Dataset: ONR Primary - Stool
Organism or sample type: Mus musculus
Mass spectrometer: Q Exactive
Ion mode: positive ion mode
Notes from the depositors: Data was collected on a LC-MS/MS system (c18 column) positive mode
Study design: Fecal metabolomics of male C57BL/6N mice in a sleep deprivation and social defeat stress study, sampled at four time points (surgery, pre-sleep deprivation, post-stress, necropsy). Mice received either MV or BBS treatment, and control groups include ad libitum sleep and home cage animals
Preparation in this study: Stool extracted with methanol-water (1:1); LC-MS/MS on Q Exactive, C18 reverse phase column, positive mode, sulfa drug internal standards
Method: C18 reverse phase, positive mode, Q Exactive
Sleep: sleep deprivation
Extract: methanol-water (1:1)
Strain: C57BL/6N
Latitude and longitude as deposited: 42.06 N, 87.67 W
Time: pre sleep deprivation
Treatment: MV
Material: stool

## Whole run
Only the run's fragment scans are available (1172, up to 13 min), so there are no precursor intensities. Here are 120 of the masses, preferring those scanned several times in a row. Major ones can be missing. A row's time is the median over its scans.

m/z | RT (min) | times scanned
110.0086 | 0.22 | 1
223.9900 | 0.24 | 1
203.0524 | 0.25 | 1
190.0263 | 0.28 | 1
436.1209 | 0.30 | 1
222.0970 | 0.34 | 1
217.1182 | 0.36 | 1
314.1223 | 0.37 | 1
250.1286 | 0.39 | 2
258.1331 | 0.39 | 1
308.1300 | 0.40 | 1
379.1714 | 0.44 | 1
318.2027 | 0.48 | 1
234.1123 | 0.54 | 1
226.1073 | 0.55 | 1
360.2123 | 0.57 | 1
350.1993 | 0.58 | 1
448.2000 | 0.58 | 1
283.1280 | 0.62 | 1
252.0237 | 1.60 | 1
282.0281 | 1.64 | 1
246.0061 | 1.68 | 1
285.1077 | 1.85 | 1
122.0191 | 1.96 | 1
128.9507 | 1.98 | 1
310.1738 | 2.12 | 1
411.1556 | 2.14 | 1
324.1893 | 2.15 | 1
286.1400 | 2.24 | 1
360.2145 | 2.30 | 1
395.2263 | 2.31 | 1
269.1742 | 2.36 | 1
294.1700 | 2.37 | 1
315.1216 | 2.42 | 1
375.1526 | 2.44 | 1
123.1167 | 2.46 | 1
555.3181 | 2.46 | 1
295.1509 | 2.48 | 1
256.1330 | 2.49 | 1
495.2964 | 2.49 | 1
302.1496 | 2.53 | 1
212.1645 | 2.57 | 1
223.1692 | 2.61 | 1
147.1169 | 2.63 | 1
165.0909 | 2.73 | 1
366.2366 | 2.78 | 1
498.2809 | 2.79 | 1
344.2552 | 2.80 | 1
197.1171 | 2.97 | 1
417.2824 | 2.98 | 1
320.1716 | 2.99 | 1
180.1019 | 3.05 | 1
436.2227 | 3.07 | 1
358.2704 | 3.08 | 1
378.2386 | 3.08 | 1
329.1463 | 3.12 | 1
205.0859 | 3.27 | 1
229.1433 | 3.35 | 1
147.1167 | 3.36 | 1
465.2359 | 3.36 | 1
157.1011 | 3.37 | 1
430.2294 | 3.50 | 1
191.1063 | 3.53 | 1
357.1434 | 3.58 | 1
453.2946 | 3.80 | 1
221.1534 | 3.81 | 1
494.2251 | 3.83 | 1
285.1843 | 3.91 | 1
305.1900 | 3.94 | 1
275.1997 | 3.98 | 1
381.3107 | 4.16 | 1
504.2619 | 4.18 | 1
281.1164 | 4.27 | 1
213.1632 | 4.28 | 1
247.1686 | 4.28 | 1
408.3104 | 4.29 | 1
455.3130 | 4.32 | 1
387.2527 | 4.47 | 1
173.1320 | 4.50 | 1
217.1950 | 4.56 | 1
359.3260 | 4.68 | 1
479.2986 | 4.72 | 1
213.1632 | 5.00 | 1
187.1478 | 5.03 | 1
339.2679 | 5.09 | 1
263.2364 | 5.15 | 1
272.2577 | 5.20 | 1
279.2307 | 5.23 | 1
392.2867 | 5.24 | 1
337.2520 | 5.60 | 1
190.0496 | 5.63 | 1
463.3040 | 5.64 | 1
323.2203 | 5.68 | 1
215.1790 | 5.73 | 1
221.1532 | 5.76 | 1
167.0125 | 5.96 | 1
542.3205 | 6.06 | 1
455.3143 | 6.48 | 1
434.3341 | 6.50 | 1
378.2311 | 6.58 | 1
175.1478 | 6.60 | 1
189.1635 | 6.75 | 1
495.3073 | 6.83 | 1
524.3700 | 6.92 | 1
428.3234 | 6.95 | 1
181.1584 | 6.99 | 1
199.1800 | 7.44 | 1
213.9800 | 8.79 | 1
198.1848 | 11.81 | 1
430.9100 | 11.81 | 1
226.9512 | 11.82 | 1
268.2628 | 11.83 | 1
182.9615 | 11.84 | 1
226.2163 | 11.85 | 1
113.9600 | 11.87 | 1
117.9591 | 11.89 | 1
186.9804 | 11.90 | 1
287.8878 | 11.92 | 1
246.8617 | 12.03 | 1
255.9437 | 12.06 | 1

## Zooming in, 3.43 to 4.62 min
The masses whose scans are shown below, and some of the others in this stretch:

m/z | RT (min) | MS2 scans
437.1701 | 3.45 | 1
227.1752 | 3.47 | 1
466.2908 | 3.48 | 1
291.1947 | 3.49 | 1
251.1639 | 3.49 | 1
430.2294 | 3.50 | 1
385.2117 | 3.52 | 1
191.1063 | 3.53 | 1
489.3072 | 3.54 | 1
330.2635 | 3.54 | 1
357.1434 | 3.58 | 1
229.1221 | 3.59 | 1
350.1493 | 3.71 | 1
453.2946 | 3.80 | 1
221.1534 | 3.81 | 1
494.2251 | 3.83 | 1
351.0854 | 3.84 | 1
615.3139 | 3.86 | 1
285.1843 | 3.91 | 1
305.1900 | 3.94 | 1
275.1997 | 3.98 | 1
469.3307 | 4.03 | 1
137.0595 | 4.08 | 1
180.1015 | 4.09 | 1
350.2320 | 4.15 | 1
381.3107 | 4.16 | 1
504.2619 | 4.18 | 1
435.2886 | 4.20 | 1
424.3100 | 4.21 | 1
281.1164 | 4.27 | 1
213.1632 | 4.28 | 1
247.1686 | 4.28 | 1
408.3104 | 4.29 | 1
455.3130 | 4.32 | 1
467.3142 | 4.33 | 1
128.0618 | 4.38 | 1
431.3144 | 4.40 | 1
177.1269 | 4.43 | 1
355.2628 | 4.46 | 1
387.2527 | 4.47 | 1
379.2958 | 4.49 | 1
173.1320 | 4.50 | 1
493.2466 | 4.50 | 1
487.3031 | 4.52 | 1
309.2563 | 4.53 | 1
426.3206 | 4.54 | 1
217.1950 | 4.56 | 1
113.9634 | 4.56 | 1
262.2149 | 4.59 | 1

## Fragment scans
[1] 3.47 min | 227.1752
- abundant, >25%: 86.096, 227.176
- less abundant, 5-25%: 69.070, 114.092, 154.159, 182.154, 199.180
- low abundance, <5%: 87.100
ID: [M+H]+ of C12H22N2O2; a weak lead is Cyclo(L-leucyl-leucyl), CC(C)CC1NC(=O)C(CC(C)C)NC1=O or something close to it. Estimated probability 0.51. Class: Carboxylic acids and derivatives.
Peak formulas, by exact mass:
m/z 69.070 C5H9+
m/z 86.096 C5H12N+
m/z 114.092 C6H12NO+
m/z 154.159 C10H20N+
m/z 182.154 C11H20NO+
m/z 199.180 C11H23N2O+
m/z 227.176 C12H23N2O2+ (precursor)

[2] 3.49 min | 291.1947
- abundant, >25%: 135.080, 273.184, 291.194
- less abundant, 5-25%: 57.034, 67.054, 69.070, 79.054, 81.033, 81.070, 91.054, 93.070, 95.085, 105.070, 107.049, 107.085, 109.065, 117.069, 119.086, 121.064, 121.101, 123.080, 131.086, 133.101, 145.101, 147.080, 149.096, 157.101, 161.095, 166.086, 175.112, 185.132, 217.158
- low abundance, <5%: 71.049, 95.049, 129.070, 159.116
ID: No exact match. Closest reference: FA 18:3;O2 ([M+H-H2O]+ 293.2111), shifted by -2.0157 (-H2). (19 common, 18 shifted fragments) That gives C18H27O3+. The formula is firmer than the structure.
Peak formulas, by exact mass:
m/z 57.034 C3H5O+
m/z 67.054 C5H7+
m/z 69.070 C5H9+
m/z 71.049 C4H7O+
m/z 79.054 C6H7+
m/z 81.033 C5H5O+
m/z 81.070 C6H9+
m/z 91.054 C7H7+
m/z 93.070 C7H9+
m/z 95.049 C6H7O+
m/z 95.085 C7H11+
m/z 105.070 C8H9+
m/z 107.049 C7H7O+
m/z 107.085 C8H11+
m/z 109.065 C7H9O+
m/z 117.069 C9H9+
m/z 119.086 C9H11+
m/z 121.064 C8H9O+
m/z 121.101 C9H13+
m/z 123.080 C8H11O+
m/z 129.070 C10H9+
m/z 131.086 C10H11+
m/z 133.101 C10H13+
m/z 135.080 C9H11O+
m/z 145.101 C11H13+
m/z 147.080 C10H11O+
m/z 149.096 C10H13O+
m/z 157.101 C12H13+
m/z 159.116 C12H15+
m/z 161.095 C11H13O+
m/z 175.112 C12H15O+
m/z 273.184 C18H25O2+
m/z 291.194 C18H27O3+ (precursor)

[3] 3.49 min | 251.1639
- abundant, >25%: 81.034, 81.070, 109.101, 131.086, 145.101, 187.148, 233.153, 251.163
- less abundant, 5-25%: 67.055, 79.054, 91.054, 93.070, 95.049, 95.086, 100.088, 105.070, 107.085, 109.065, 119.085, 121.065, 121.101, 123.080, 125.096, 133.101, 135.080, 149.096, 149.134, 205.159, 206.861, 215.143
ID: Level 3: related to the [M+H-H2O]+ ion of 12,15-dihydroxy-7-methyl-8-oxabicyclo[11.3.0]hexadeca-2,10-dien-9-one, CC1CCCC=CC2CC(O)CC2C(O)C=CC(=O)O1, with -C (-12.0000 Da). (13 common, 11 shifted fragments) Ion formula C15H23O3+. The formula is firmer than the structure.
Peak formulas, by exact mass:
m/z 67.055 C5H7+
m/z 79.054 C6H7+
m/z 81.034 C5H5O+
m/z 81.070 C6H9+
m/z 91.054 C7H7+
m/z 93.070 C7H9+
m/z 95.049 C6H7O+
m/z 95.086 C7H11+
m/z 105.070 C8H9+
m/z 107.085 C8H11+
m/z 109.065 C7H9O+
m/z 109.101 C8H13+
m/z 119.085 C9H11+
m/z 121.065 C8H9O+
m/z 121.101 C9H13+
m/z 123.080 C8H11O+
m/z 131.086 C10H11+
m/z 133.101 C10H13+
m/z 135.080 C9H11O+
m/z 145.101 C11H13+
m/z 187.148 C14H19+
m/z 205.159 C14H21O+
m/z 215.143 C15H19O+
m/z 233.153 C15H21O2+
m/z 251.163 C15H23O3+ (precursor)

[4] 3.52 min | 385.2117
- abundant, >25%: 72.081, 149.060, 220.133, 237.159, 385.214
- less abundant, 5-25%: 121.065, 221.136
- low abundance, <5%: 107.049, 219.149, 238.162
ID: Composition C22H29N2O4+; not identified further. Estimated probability 0.98.
Peak formulas, by exact mass:
m/z 72.081 C4H10N+
m/z 121.065 C8H9O+
m/z 149.060 C9H9O2+
m/z 219.149 C13H19N2O+
m/z 220.133 C13H18NO2+
m/z 237.159 C13H21N2O2+
m/z 385.214 C22H29N2O4+ (precursor)

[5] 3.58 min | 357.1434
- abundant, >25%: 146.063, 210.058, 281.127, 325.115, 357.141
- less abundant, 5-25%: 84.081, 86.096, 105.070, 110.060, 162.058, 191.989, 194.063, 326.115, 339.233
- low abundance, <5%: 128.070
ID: Low-mass fragments fit 110.060 C6H8NO+, 105.070 C8H9+, 86.096 C5H12N+, 84.081 C5H10N+.

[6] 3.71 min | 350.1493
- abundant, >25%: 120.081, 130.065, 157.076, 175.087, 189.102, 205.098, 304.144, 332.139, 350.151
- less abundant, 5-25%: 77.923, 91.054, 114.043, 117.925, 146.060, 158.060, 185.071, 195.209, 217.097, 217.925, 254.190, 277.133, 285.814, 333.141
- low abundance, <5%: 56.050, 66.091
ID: Likely formula C20H19N3O3 ([M+H]+, ion C20H20N3O3+). Estimated probability 0.96.
Candidates for C20H19N3O3 [M+H]+, with the chance of each:
O=C1NC(Cc2ccccc2)C(=O)N2C1CC1(O)c3ccccc3NC21 0.50
O=C1NC(Cc2cn(O)c3ccccc23)C(=O)NC1Cc1ccccc1 0.06
none of these 0.44
Peak formulas, by exact mass:
m/z 56.050 C3H6N+
m/z 91.054 C7H7+
m/z 120.081 C8H10N+
m/z 130.065 C9H8N+
m/z 146.060 C9H8NO+
m/z 157.076 C10H9N2+
m/z 158.060 C10H8NO+
m/z 175.087 C10H11N2O+
m/z 185.071 C11H9N2O+
m/z 189.102 C11H13N2O+
m/z 205.098 C11H13N2O2+
m/z 217.097 C12H13N2O2+
m/z 277.133 C18H17N2O+
m/z 304.144 C19H18N3O+
m/z 332.139 C20H18N3O2+
m/z 350.151 C20H20N3O3+ (precursor)

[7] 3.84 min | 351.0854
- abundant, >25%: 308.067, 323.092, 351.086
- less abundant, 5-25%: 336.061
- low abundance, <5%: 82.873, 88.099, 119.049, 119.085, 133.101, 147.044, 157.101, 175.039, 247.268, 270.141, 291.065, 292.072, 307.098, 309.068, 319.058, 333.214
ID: Composition C20H15O6+; not identified further. Estimated probability 0.99.
Peak formulas, by exact mass:
m/z 119.049 C8H7O+
m/z 147.044 C9H7O2+
m/z 175.039 C10H7O3+
m/z 291.065 C18H11O4+
m/z 292.072 C18H12O4+•
m/z 308.067 C18H12O5+•
m/z 319.058 C19H11O5+
m/z 323.092 C19H15O5+
m/z 336.061 C19H12O6+•
m/z 351.086 C20H15O6+ (precursor)

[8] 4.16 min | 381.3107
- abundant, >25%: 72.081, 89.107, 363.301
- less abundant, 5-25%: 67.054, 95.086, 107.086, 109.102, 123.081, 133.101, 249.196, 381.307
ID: Likely formula C22H40N2O3 ([M+H]+, ion C22H41N2O3+). Estimated probability 0.78.
Candidates for C22H40N2O3 [M+H]+, with the chance of each:
CCCCCC(O)C=CC1CCC(=O)C1CCCCC(=O)NCCCCN (in silico) 0.11
none of these 0.89
Peak formulas, by exact mass:
m/z 67.054 C5H7+
m/z 72.081 C4H10N+
m/z 89.107 C4H13N2+
m/z 95.086 C7H11+
m/z 107.086 C8H11+
m/z 109.102 C8H13+
m/z 123.081 C8H11O+
m/z 133.101 C10H13+
m/z 249.196 C15H25N2O+
m/z 363.301 C22H39N2O2+
m/z 381.307 C22H41N2O3+ (precursor)

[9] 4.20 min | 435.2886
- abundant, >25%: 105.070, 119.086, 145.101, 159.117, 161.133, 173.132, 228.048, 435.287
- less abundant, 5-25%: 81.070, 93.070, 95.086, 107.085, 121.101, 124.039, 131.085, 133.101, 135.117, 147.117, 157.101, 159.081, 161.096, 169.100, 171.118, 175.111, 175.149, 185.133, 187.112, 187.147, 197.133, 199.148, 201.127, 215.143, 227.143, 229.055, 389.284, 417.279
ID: Composition C29H39O3+; not identified further. Estimated probability 0.99.
Peak formulas, by exact mass:
m/z 81.070 C6H9+
m/z 93.070 C7H9+
m/z 95.086 C7H11+
m/z 105.070 C8H9+
m/z 107.085 C8H11+
m/z 119.086 C9H11+
m/z 121.101 C9H13+
m/z 131.085 C10H11+
m/z 133.101 C10H13+
m/z 135.117 C10H15+
m/z 145.101 C11H13+
m/z 147.117 C11H15+
m/z 157.101 C12H13+
m/z 159.081 C11H11O+
m/z 159.117 C12H15+
m/z 161.096 C11H13O+
m/z 161.133 C12H17+
m/z 169.100 C13H13+
m/z 171.118 C13H15+
m/z 173.132 C13H17+
m/z 175.111 C12H15O+
m/z 175.149 C13H19+
m/z 185.133 C14H17+
m/z 187.112 C13H15O+
m/z 197.133 C15H17+
m/z 199.148 C15H19+
m/z 201.127 C14H17O+
m/z 215.143 C15H19O+
m/z 227.143 C16H19O+
m/z 389.284 C28H37O+
m/z 417.279 C29H37O2+
m/z 435.287 C29H39O3+ (precursor)

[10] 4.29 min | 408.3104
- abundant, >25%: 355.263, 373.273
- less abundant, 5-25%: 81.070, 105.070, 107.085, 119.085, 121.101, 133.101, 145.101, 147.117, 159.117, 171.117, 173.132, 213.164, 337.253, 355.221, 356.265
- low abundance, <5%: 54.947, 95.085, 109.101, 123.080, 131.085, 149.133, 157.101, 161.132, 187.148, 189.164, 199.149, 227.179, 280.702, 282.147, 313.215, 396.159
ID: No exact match. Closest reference: ChenoDeoxyCholic acid, CC(CCC(=O)O)C1CCC2C3C(O)CC4CC(O)CCC4(C)C3CCC12C ([M+NH4]+ 410.3265), shifted by -2.0157 (-H2). (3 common, 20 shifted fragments) Likely C24H38O4, observed as [M+NH4]+. Likely change: two fewer hydrogens (one more ring or double bond). The formula is firmer than the structure.
Peak formulas, by exact mass:
m/z 81.070 C6H9+
m/z 95.085 C7H11+
m/z 105.070 C8H9+
m/z 107.085 C8H11+
m/z 109.101 C8H13+
m/z 119.085 C9H11+
m/z 121.101 C9H13+
m/z 123.080 C8H11O+
m/z 131.085 C10H11+
m/z 133.101 C10H13+
m/z 145.101 C11H13+
m/z 147.117 C11H15+
m/z 149.133 C11H17+
m/z 157.101 C12H13+
m/z 159.117 C12H15+
m/z 161.132 C12H17+
m/z 173.132 C13H17+
m/z 187.148 C14H19+
m/z 189.164 C14H21+
m/z 213.164 C16H21+
m/z 337.253 C24H33O+
m/z 355.263 C24H35O2+
m/z 373.273 C24H37O3+

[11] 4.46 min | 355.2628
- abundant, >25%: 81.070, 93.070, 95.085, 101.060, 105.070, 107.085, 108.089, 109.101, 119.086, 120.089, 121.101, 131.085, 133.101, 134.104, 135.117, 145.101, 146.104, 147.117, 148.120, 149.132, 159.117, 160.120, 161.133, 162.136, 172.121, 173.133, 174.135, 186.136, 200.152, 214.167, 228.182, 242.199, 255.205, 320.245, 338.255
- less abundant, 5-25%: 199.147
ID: Tentative composition C24H35O2+. Estimated probability 0.58.
Peak formulas, by exact mass:
m/z 81.070 C6H9+
m/z 93.070 C7H9+
m/z 95.085 C7H11+
m/z 101.060 C5H9O2+
m/z 105.070 C8H9+
m/z 107.085 C8H11+
m/z 109.101 C8H13+
m/z 119.086 C9H11+
m/z 121.101 C9H13+
m/z 131.085 C10H11+
m/z 133.101 C10H13+
m/z 135.117 C10H15+
m/z 145.101 C11H13+
m/z 147.117 C11H15+
m/z 149.132 C11H17+
m/z 159.117 C12H15+
m/z 161.133 C12H17+
m/z 173.133 C13H17+
m/z 199.147 C15H19+

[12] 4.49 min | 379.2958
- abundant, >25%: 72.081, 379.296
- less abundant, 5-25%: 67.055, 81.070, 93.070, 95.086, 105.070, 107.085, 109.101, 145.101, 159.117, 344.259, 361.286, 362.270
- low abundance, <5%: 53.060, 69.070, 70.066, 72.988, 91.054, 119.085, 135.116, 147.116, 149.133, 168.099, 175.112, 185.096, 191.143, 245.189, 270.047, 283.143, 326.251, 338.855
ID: Tentative composition C22H39N2O3+. This scan alone may not settle the call. Estimated probability 0.67.
Peak formulas, by exact mass:
m/z 67.055 C5H7+
m/z 69.070 C5H9+
m/z 70.066 C4H8N+
m/z 72.081 C4H10N+
m/z 81.070 C6H9+
m/z 91.054 C7H7+
m/z 93.070 C7H9+
m/z 95.086 C7H11+
m/z 105.070 C8H9+
m/z 107.085 C8H11+
m/z 109.101 C8H13+
m/z 119.085 C9H11+
m/z 135.116 C10H15+
m/z 145.101 C11H13+
m/z 149.133 C11H17+
m/z 159.117 C12H15+
m/z 175.112 C12H15O+
m/z 185.096 C13H13O+
m/z 191.143 C13H19O+
m/z 245.189 C17H25O+
m/z 344.259 C22H34NO2+
m/z 361.286 C22H37N2O2+
m/z 362.270 C22H36NO3+
m/z 379.296 C22H39N2O3+ (precursor)

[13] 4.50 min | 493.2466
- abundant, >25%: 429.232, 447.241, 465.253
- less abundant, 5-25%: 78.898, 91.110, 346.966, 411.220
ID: Formula candidates: C32H33N2O3+ 0.47; C23H43O7P2+ 0.30. Precursor loses CO to 465.253, CH2O2 to 447.241, CH2O2 + H2O to 429.232.

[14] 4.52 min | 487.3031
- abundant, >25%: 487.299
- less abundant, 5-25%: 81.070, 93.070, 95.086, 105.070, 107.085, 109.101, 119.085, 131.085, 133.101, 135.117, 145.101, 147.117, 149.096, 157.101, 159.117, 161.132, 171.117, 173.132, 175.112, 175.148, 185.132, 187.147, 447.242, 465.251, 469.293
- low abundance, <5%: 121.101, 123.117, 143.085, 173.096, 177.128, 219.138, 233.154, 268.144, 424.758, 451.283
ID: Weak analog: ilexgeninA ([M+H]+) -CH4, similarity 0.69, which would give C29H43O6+. Formula candidates: C29H43O6+ 0.74. If C29H43O6+: fragments: 469.293 C29H41O5+, 451.283 C29H39O4+, 233.154 C15H21O2+, 219.138 C14H19O2+, 187.147 C14H19+, 185.132 C14H17+, 177.128 C12H17O+, 175.148 C13H19+, 175.112 C12H15O+, 173.132 C13H17+, 173.096 C12H13O+, 171.117 C13H15+, 161.132 C12H17+, 159.117 C12H15+, 157.101 C12H13+, 149.096 C10H13O+, 147.117 C11H15+, 145.101 C11H13+, 143.085 C11H11+, 135.117 C10H15+, 133.101 C10H13+, 131.085 C10H11+, 123.117 C9H15+, 121.101 C9H13+, 119.085 C9H11+, 109.101 C8H13+, 107.085 C8H11+, 105.070 C8H9+, 95.086 C7H11+, 93.070 C7H9+, 81.070 C6H9+. Precursor loses H2O to 469.293, 2 H2O to 451.283.

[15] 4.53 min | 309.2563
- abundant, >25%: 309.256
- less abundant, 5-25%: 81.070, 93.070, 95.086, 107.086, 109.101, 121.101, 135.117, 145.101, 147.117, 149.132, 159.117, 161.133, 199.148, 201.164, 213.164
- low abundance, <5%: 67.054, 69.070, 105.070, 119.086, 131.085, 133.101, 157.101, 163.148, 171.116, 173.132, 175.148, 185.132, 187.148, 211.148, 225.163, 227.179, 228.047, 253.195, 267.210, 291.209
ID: Tentative composition C23H33+. This ion alone may not settle the call. Estimated probability 0.90.
Peak formulas, by exact mass:
m/z 67.054 C5H7+
m/z 69.070 C5H9+
m/z 81.070 C6H9+
m/z 93.070 C7H9+
m/z 95.086 C7H11+
m/z 105.070 C8H9+
m/z 107.086 C8H11+
m/z 109.101 C8H13+
m/z 119.086 C9H11+
m/z 121.101 C9H13+
m/z 131.085 C10H11+
m/z 133.101 C10H13+
m/z 135.117 C10H15+
m/z 145.101 C11H13+
m/z 147.117 C11H15+
m/z 149.132 C11H17+
m/z 157.101 C12H13+
m/z 159.117 C12H15+
m/z 161.133 C12H17+
m/z 163.148 C12H19+
m/z 171.116 C13H15+
m/z 173.132 C13H17+
m/z 175.148 C13H19+
m/z 185.132 C14H17+
m/z 187.148 C14H19+
m/z 199.148 C15H19+
m/z 201.164 C15H21+
m/z 211.148 C16H19+
m/z 213.164 C16H21+
m/z 225.163 C17H21+
m/z 227.179 C17H23+
m/z 253.195 C19H25+
m/z 267.210 C20H27+
m/z 309.256 C23H33+ (precursor)

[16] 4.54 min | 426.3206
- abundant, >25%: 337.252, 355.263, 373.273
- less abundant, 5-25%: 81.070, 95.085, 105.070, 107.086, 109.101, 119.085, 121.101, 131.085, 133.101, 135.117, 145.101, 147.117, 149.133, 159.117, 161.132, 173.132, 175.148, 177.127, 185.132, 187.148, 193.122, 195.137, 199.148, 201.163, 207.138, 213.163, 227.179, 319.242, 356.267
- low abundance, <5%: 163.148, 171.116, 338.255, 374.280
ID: [M+NH4]+ of C24H40O5, probably Muricholic acid, CC(CCC(=O)O)C1CCC2C3C(O)C(O)C4CC(O)CCC4(C)C3CCC12C. Estimated probability 0.73. Class: Steroids and steroid derivatives.
Candidates for C24H40O5 [M+NH4]+, with the chance of each:
Muricholic acid, CC(CCC(=O)O)C1CCC2C3C(O)C(O)C4CC(O)CCC4(C)C3CCC12C 0.73
CC(CCC(=O)O)C1CCC2C3C(O)CC4CC(O)CCC4(C)C3C(O)CC12C 0.05
none of these 0.22
Peak formulas, by exact mass:
m/z 81.070 C6H9+
m/z 95.085 C7H11+
m/z 105.070 C8H9+
m/z 107.086 C8H11+
m/z 109.101 C8H13+
m/z 119.085 C9H11+
m/z 121.101 C9H13+
m/z 131.085 C10H11+
m/z 133.101 C10H13+
m/z 135.117 C10H15+
m/z 145.101 C11H13+
m/z 147.117 C11H15+
m/z 149.133 C11H17+
m/z 159.117 C12H15+
m/z 161.132 C12H17+
m/z 163.148 C12H19+
m/z 171.116 C13H15+
m/z 173.132 C13H17+
m/z 175.148 C13H19+
m/z 177.127 C12H17O+
m/z 185.132 C14H17+
m/z 187.148 C14H19+
m/z 193.122 C12H17O2+
m/z 195.137 C12H19O2+
m/z 199.148 C15H19+
m/z 201.163 C15H21+
m/z 207.138 C13H19O2+
m/z 213.163 C16H21+
m/z 227.179 C17H23+
m/z 337.252 C24H33O+
m/z 355.263 C24H35O2+
m/z 373.273 C24H37O3+

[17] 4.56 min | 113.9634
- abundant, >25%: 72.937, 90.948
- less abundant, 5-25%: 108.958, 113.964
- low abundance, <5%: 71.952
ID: Likely iron adduct ion: FeC2H4NO+. Estimated probability 0.97.

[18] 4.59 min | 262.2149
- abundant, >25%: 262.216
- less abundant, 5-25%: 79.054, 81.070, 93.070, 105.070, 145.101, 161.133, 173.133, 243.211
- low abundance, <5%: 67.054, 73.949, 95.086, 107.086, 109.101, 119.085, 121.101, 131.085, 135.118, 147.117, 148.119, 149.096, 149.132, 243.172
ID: Tentative composition C17H28NO+. Estimated probability 0.80.
Peak formulas, by exact mass:
m/z 67.054 C5H7+
m/z 79.054 C6H7+
m/z 81.070 C6H9+
m/z 93.070 C7H9+
m/z 95.086 C7H11+
m/z 105.070 C8H9+
m/z 107.086 C8H11+
m/z 109.101 C8H13+
m/z 119.085 C9H11+
m/z 121.101 C9H13+
m/z 131.085 C10H11+
m/z 145.101 C11H13+
m/z 147.117 C11H15+
m/z 149.096 C10H13O+
m/z 149.132 C11H17+
m/z 161.133 C12H17+
m/z 173.133 C13H17+
m/z 262.216 C17H28NO+ (precursor)

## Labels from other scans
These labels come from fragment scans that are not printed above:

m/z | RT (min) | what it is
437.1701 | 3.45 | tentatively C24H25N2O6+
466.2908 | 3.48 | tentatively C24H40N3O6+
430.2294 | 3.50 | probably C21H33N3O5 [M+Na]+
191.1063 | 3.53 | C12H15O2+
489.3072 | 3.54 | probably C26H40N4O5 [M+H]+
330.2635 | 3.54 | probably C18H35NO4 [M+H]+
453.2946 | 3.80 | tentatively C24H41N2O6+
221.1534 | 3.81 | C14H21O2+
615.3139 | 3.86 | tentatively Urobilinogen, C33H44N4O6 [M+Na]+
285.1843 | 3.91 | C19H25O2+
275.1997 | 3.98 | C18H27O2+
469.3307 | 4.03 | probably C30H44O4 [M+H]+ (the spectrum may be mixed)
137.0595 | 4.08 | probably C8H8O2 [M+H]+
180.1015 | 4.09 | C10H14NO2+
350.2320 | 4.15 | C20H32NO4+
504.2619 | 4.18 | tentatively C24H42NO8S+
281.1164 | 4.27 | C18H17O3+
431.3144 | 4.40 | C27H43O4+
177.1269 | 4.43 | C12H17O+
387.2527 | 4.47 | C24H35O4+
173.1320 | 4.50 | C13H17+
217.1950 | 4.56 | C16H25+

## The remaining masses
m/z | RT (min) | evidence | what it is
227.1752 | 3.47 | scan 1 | tentatively Cyclo(L-leucyl-leucyl) or an isomer, C12H22N2O2 [M+H]+
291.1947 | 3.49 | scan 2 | C18H27O3+
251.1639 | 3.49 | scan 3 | C15H23O3+
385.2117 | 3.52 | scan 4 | C22H29N2O4+
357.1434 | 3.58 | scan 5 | not assigned
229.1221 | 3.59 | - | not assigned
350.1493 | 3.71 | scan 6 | probably C20H19N3O3 [M+H]+
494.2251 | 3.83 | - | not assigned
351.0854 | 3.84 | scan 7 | C20H15O6+
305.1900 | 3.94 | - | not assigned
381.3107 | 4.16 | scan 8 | probably C22H40N2O3 [M+H]+
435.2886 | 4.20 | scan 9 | C29H39O3+
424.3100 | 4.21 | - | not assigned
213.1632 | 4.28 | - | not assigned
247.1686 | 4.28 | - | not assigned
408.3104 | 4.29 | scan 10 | probably C24H38O4 [M+NH4]+
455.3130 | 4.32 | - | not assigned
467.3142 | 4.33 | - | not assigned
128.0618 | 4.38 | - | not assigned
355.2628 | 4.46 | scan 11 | tentatively C24H35O2+
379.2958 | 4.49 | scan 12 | tentatively C22H39N2O3+
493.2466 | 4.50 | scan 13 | not assigned
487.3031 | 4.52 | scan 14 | not assigned
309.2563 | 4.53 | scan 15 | tentatively C23H33+
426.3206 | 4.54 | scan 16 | likely Muricholic acid, C24H40O5 [M+NH4]+
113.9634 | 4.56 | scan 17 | probably an iron adduct ion
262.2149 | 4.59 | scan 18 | tentatively C17H28NO+